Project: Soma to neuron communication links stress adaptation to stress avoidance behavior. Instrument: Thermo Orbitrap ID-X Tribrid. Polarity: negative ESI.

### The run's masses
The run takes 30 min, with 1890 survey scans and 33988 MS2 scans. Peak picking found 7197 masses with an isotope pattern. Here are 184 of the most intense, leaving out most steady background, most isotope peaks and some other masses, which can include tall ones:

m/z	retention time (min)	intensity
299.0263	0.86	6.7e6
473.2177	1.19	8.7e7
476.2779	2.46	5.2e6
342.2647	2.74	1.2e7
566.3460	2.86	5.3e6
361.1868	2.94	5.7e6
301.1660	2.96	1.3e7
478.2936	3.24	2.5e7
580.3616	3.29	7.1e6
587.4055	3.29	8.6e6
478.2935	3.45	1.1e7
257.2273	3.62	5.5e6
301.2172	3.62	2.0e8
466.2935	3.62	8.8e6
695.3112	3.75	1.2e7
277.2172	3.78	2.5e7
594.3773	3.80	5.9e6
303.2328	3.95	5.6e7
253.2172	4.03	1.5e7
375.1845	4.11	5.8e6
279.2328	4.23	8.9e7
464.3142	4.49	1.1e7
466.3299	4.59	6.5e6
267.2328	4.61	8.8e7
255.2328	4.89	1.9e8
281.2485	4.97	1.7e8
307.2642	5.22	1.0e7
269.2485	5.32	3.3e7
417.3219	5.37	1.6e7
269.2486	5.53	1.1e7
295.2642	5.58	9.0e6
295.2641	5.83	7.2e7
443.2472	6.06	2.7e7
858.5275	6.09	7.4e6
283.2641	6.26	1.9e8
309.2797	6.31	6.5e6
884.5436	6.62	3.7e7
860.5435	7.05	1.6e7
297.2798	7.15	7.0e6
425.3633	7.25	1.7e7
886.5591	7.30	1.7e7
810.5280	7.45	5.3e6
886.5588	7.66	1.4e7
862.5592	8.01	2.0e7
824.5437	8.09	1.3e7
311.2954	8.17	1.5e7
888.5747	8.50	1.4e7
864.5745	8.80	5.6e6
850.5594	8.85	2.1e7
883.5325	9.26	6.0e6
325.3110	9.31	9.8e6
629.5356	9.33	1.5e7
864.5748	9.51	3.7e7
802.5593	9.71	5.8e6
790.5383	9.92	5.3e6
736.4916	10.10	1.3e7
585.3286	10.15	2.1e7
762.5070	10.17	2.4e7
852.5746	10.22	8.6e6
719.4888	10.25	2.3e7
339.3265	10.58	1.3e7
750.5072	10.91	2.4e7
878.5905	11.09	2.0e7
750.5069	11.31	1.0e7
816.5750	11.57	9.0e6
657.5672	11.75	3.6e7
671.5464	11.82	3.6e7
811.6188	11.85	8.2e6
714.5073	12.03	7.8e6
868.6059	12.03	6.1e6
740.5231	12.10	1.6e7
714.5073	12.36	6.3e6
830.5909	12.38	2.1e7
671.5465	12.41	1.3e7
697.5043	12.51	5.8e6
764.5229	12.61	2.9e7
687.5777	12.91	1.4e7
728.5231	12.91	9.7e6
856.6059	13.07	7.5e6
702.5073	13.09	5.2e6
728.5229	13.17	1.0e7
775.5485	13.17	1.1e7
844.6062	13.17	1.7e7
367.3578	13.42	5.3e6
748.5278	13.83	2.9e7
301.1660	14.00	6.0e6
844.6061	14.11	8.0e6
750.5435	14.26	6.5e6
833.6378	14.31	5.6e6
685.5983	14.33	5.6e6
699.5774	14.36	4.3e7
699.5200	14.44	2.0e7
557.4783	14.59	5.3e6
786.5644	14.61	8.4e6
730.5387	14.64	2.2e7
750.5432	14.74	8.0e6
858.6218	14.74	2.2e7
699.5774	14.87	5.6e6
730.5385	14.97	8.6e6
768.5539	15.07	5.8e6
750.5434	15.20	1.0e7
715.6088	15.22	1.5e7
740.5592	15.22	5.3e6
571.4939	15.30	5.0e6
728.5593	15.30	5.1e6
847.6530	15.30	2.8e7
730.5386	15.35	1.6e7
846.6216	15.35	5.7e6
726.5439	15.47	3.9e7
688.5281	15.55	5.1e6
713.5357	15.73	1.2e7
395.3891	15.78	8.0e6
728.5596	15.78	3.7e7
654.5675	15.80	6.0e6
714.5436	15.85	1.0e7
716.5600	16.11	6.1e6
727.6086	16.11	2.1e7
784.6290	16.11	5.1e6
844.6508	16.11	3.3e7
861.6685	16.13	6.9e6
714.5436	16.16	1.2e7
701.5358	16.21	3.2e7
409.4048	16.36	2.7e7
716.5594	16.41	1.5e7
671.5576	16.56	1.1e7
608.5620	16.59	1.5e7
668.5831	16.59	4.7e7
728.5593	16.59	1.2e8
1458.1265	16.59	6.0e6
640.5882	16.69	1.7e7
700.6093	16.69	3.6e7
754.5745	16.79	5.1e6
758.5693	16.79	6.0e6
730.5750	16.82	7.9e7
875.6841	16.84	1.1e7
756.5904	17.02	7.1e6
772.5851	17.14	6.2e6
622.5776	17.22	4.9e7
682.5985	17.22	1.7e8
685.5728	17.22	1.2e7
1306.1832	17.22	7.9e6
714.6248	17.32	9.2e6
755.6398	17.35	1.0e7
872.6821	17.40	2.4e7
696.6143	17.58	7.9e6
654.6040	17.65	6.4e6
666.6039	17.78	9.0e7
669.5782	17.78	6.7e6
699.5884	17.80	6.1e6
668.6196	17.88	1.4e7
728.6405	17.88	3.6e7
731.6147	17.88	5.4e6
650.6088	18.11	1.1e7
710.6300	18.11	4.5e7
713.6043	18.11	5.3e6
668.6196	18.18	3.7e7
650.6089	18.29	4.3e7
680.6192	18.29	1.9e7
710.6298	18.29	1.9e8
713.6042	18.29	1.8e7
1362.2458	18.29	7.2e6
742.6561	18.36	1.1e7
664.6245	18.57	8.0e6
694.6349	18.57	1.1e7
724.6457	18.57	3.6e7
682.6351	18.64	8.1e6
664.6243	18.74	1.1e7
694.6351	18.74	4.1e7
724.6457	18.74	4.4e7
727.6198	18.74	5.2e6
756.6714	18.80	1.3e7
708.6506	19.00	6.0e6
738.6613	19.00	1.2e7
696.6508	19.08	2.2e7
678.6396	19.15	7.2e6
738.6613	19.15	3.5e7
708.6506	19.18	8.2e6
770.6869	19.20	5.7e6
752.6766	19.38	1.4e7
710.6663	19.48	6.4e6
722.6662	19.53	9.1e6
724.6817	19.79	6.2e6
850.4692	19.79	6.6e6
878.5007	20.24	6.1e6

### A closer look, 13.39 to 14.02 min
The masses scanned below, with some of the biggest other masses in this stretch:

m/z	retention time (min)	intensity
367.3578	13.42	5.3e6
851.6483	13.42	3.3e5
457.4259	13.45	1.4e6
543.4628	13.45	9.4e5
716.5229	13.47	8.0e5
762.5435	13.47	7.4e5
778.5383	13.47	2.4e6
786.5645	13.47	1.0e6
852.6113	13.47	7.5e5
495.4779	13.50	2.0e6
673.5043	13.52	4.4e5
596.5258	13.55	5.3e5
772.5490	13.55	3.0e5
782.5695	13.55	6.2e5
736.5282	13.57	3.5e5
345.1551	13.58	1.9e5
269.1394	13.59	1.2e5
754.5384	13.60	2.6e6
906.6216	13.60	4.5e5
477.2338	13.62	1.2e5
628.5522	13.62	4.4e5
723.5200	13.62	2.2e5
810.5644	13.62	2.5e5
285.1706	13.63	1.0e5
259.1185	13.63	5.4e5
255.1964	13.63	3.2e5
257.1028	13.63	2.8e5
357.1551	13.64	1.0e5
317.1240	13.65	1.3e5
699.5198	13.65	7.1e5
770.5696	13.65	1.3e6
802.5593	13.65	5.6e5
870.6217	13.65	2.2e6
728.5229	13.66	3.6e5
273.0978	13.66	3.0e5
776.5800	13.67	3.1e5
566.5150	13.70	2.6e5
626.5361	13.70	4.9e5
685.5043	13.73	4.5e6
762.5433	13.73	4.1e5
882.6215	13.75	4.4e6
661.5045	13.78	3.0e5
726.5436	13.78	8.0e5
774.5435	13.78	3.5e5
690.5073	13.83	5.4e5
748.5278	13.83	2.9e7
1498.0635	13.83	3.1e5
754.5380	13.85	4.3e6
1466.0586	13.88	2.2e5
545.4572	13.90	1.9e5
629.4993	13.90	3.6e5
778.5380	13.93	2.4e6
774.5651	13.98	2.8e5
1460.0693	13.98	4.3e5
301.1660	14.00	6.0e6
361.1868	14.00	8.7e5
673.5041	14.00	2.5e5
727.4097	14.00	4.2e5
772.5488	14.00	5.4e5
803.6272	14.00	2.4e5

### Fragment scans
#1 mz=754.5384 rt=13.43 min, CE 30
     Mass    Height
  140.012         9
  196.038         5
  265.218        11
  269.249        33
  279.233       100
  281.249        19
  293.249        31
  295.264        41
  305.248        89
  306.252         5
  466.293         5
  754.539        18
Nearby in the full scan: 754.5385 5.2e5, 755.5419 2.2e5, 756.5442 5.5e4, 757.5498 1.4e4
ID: PE 37:3, C42H78NO8P, [M-H]-; phosphatidylethanolamine by its class-specific fragments.

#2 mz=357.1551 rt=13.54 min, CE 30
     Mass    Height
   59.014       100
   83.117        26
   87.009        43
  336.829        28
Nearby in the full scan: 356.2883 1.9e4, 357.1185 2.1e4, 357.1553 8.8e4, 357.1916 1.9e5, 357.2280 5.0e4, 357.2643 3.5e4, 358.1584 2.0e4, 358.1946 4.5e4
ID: Assigned ions: 87.009 C3H3O3-, 59.014 C2H3O2-. Ion formula probably C17H25O8-. Estimated probability 0.90. The spectrum may be mixed.

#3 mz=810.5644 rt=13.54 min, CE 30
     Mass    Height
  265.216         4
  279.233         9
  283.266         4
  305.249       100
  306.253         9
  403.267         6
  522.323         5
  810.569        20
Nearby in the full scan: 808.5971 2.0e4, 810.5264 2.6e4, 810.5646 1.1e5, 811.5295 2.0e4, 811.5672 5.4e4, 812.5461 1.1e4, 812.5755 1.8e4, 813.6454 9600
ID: Fragment formulas: 305.249 C20H33O2-, 279.233 C18H31O2-. Ion formula probably C45H81NO9P-. Estimated probability 0.71. Class: Glycerophospholipids.

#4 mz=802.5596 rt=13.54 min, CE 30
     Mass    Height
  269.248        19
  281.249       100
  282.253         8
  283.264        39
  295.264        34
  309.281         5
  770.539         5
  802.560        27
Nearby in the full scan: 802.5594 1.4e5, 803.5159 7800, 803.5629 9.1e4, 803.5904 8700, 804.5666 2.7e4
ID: Fragments: 283.264 C18H35O2-, 281.249 C18H33O2-. Ion formula probably C43H81NO10P-. Estimated probability 0.67. Class: Glycerophospholipids.
Candidates for C43H82NO10P [M-H]-, with the chance of each:
7% CCCCCCCCC=CCCCCCCCC(=O)OC(COC(=O)CCCCCCCCCCCCCCCCC)COP(=O)(O)OCCNCC(=O)O
5% CCCCCCCCC=CCCCCCCCC(=O)OCC(COP(=O)(O)OCC(N)(CO)CO)OC(=O)CCCCCCCC=CCCCCCCCC
88% other

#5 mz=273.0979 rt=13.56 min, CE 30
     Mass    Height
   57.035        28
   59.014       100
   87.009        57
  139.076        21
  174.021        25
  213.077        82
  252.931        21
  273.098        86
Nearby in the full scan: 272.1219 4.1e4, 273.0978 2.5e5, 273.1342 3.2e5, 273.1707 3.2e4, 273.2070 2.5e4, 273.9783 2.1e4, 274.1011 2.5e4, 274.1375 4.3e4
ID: Ion formula C12H17O7-; adduct and structure open. Estimated probability 0.99.

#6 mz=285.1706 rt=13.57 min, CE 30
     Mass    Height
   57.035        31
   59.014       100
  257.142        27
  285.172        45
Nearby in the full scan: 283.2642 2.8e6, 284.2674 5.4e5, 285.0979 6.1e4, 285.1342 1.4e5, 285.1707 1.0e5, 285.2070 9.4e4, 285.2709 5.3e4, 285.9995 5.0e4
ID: Ion formula C15H25O5-; adduct and structure open. Estimated probability 0.91.

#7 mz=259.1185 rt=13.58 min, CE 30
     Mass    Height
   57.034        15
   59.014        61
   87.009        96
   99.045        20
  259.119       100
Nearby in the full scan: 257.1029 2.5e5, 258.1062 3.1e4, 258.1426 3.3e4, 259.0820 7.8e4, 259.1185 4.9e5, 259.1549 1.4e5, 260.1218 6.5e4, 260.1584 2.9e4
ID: Ion formula C12H19O6-; adduct and structure open. Estimated probability 0.99.

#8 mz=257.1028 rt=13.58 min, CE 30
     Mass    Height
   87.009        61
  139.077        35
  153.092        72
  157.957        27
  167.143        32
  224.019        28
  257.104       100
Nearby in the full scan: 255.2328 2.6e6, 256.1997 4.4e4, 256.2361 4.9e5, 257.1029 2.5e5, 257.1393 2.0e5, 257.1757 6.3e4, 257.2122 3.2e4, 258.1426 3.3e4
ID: Ion formula probably C12H17O6-. Estimated probability 0.65. The spectrum may be mixed.

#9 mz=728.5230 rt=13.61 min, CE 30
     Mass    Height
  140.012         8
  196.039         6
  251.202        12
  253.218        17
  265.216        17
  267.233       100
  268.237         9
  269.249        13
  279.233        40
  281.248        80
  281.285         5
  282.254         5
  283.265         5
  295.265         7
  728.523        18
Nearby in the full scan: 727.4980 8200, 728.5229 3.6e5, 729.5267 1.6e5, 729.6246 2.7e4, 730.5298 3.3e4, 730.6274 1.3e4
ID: Assigned product ions: 281.248 C18H33O2-, 279.233 C18H31O2-, 267.233 C17H31O2-. phosphatidylethanolamine; PE 17:1_18:1; C40H76NO8P; [M-H]-. Chain lengths come from the fragments; sn-positions and double-bond positions are open.

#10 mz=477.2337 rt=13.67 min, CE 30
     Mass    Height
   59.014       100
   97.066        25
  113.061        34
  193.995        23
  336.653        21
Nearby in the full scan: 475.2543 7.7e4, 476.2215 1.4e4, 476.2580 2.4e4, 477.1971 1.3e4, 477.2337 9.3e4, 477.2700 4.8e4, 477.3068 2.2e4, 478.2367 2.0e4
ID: Assigned product ions: 113.061 C6H9O2-, 97.066 C6H9O-, 59.014 C2H3O2-. Ion formula probably C22H37O11-. Estimated probability 0.54.

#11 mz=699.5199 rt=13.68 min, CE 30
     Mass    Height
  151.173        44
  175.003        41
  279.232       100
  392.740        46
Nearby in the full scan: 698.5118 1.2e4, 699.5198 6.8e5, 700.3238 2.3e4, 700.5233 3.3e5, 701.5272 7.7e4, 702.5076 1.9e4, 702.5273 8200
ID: Ion formula probably C43H71O7-.

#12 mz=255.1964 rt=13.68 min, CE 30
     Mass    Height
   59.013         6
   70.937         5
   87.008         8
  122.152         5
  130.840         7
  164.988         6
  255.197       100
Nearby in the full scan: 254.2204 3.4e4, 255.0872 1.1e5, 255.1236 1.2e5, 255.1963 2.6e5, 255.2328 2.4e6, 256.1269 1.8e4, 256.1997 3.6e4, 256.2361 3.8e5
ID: Ion formula probably C15H27O3-. The spectrum may be mixed.

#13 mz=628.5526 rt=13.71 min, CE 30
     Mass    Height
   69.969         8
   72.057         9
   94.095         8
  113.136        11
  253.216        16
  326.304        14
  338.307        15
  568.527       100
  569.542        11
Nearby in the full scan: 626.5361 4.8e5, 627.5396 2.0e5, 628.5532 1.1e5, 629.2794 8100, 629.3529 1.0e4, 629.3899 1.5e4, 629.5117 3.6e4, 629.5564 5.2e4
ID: Ion formula C37H74NO6-; adduct and structure open. This scan alone may not settle the call.

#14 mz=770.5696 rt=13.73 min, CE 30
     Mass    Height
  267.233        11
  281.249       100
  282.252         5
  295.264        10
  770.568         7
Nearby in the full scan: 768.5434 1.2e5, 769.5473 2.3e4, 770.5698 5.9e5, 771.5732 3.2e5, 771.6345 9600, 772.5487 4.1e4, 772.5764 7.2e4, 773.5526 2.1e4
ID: Likely formula C43H82NO8P ([M-H]-, ion C43H81NO8P-). Estimated probability 0.99. Class: Glycerophospholipids.

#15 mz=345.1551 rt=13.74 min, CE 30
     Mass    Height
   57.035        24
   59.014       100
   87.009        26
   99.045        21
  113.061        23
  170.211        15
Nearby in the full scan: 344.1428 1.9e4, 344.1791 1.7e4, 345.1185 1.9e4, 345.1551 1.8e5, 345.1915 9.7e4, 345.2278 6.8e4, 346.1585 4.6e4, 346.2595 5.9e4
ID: Ion formula C16H25O8-; adduct and structure open. Estimated probability 0.97.

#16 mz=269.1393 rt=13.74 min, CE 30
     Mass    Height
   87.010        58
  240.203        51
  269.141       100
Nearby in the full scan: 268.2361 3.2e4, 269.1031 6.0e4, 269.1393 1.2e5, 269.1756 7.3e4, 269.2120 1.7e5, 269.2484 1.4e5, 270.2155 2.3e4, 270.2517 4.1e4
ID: Ion formula probably C14H21O5-. Another ion of the same compound would help confirm this. Estimated probability 0.54. The spectrum may be mixed.

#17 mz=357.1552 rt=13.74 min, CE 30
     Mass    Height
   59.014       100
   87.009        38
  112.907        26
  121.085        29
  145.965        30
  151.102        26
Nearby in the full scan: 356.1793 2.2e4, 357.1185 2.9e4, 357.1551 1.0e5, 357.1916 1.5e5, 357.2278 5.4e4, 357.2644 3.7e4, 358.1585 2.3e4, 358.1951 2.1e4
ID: Ion formula probably C17H25O8-. This scan alone may not settle the call. Estimated probability 0.88. The spectrum may be mixed.

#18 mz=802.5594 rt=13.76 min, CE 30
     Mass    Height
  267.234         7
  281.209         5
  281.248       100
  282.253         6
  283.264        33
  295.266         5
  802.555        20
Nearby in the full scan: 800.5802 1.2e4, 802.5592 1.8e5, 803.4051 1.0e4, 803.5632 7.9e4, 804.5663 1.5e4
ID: Ion formula probably C43H81NO10P-. Estimated probability 0.67. Class: Glycerophospholipids.
Candidates for C43H82NO10P [M-H]-, with the chance of each:
7% CCCCCCCCC=CCCCCCCCC(=O)OC(COC(=O)CCCCCCCCCCCCCCCCC)COP(=O)(O)OCCNCC(=O)O
5% CCCCCCCCC=CCCCCCCCC(=O)OCC(COP(=O)(O)OCC(N)(CO)CO)OC(=O)CCCCCCCC=CCCCCCCCC
88% other

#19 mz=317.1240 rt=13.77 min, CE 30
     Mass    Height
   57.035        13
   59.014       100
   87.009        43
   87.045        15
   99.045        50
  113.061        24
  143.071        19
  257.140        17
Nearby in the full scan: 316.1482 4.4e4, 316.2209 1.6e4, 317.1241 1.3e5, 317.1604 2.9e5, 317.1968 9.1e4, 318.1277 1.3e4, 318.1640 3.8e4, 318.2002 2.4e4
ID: Ion formula probably C14H21O8-. Estimated probability 0.57. The spectrum may be mixed.

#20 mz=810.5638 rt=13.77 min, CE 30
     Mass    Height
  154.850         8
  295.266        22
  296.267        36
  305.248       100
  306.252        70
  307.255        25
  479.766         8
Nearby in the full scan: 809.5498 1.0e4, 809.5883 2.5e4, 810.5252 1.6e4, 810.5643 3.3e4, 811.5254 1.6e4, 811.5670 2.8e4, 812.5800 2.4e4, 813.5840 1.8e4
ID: Ion formula probably C45H81NO9P-.

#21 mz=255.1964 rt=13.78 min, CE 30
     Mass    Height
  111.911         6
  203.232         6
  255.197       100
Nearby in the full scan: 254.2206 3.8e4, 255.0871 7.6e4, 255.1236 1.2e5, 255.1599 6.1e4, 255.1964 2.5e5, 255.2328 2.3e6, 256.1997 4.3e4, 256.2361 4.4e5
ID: Ion formula probably C15H27O3-. This scan alone may not settle the call. The spectrum may be mixed.

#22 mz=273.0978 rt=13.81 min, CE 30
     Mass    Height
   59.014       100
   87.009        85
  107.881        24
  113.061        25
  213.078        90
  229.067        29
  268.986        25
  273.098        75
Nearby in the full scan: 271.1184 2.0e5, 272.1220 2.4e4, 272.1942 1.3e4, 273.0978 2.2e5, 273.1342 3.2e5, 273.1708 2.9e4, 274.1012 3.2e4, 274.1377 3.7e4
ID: Losses from the precursor: C2H4O2 to 213.078. Ion formula C12H17O7-; adduct and structure open. This scan alone may not settle the call. Estimated probability 0.97. The spectrum may be mixed.

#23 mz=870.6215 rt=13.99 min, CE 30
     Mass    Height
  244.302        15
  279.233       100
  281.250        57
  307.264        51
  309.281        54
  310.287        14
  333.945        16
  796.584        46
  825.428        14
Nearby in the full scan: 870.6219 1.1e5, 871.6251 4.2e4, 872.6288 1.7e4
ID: Level 3: PC 38:3 | C46H86NO8P | [M+CH3COO]-.

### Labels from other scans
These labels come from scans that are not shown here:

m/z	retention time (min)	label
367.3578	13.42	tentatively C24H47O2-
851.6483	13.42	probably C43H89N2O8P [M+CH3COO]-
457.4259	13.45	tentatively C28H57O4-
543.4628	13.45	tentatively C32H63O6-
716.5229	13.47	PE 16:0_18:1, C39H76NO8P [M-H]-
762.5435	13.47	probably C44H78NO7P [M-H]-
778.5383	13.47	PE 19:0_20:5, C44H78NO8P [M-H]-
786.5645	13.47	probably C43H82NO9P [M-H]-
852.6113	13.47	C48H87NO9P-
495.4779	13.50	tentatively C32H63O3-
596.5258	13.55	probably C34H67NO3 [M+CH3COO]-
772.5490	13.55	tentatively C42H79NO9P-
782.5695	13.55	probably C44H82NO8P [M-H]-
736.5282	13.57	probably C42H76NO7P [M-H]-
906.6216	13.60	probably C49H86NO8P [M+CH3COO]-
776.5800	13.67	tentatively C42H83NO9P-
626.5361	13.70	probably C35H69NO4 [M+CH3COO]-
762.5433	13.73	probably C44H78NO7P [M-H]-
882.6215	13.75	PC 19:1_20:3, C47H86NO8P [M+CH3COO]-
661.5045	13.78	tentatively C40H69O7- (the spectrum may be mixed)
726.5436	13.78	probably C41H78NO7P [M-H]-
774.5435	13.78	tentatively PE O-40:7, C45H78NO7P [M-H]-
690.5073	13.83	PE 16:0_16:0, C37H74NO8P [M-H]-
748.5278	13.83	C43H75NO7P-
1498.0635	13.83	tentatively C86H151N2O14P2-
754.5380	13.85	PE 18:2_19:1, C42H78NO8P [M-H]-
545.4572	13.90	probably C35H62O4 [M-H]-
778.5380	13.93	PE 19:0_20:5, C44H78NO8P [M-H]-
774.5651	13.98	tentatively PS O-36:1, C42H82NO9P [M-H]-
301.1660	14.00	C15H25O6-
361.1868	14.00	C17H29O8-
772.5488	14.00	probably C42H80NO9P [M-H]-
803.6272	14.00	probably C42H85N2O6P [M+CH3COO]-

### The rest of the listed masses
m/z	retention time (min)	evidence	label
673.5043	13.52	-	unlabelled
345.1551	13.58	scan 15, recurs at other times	C16H25O8- (perhaps background, or a peak's tail)
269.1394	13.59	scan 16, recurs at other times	tentatively C14H21O5- (the spectrum may be mixed) (perhaps background, or a peak's tail)
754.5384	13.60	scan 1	PE 37:3, C42H78NO8P [M-H]-
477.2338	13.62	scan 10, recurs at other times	tentatively C22H37O11- (perhaps background, or a peak's tail)
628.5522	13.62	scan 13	probably C37H74NO6-
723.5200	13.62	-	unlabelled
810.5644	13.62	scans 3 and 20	tentatively C45H81NO9P-
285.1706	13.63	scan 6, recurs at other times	C15H25O5- (perhaps background, or a peak's tail)
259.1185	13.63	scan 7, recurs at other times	C12H19O6- (perhaps background, or a peak's tail)
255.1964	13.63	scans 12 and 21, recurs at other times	tentatively C15H27O3- (the spectrum may be mixed) (perhaps background, or a peak's tail)
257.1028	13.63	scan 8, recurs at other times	tentatively C12H17O6- (the spectrum may be mixed) (perhaps background, or a peak's tail)
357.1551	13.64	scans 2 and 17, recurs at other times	tentatively C17H25O8- (the spectrum may be mixed) (perhaps background, or a peak's tail)
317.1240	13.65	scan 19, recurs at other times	tentatively C14H21O8- (the spectrum may be mixed) (perhaps background, or a peak's tail)
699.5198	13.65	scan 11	tentatively C43H71O7-
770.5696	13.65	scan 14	probably C43H82NO8P [M-H]-
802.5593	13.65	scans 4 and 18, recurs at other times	tentatively C43H81NO10P- (perhaps background, or a peak's tail)
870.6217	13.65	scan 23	PC 38:3, C46H86NO8P [M+CH3COO]-
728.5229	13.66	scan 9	PE 17:1_18:1, C40H76NO8P [M-H]-
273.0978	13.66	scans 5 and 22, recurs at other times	C12H17O7- (perhaps background, or a peak's tail)
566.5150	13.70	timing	probably [M-H]- of the molecule that gives 626.5361 (C35H69NO4)
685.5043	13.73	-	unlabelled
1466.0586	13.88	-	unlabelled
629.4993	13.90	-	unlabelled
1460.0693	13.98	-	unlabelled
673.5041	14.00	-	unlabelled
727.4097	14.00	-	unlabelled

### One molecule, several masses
- At 13.70 min, 2 masses probably come from one molecule, C35H69NO4: 626.5361 [M+CH3COO]- and 566.5150 [M-H]-.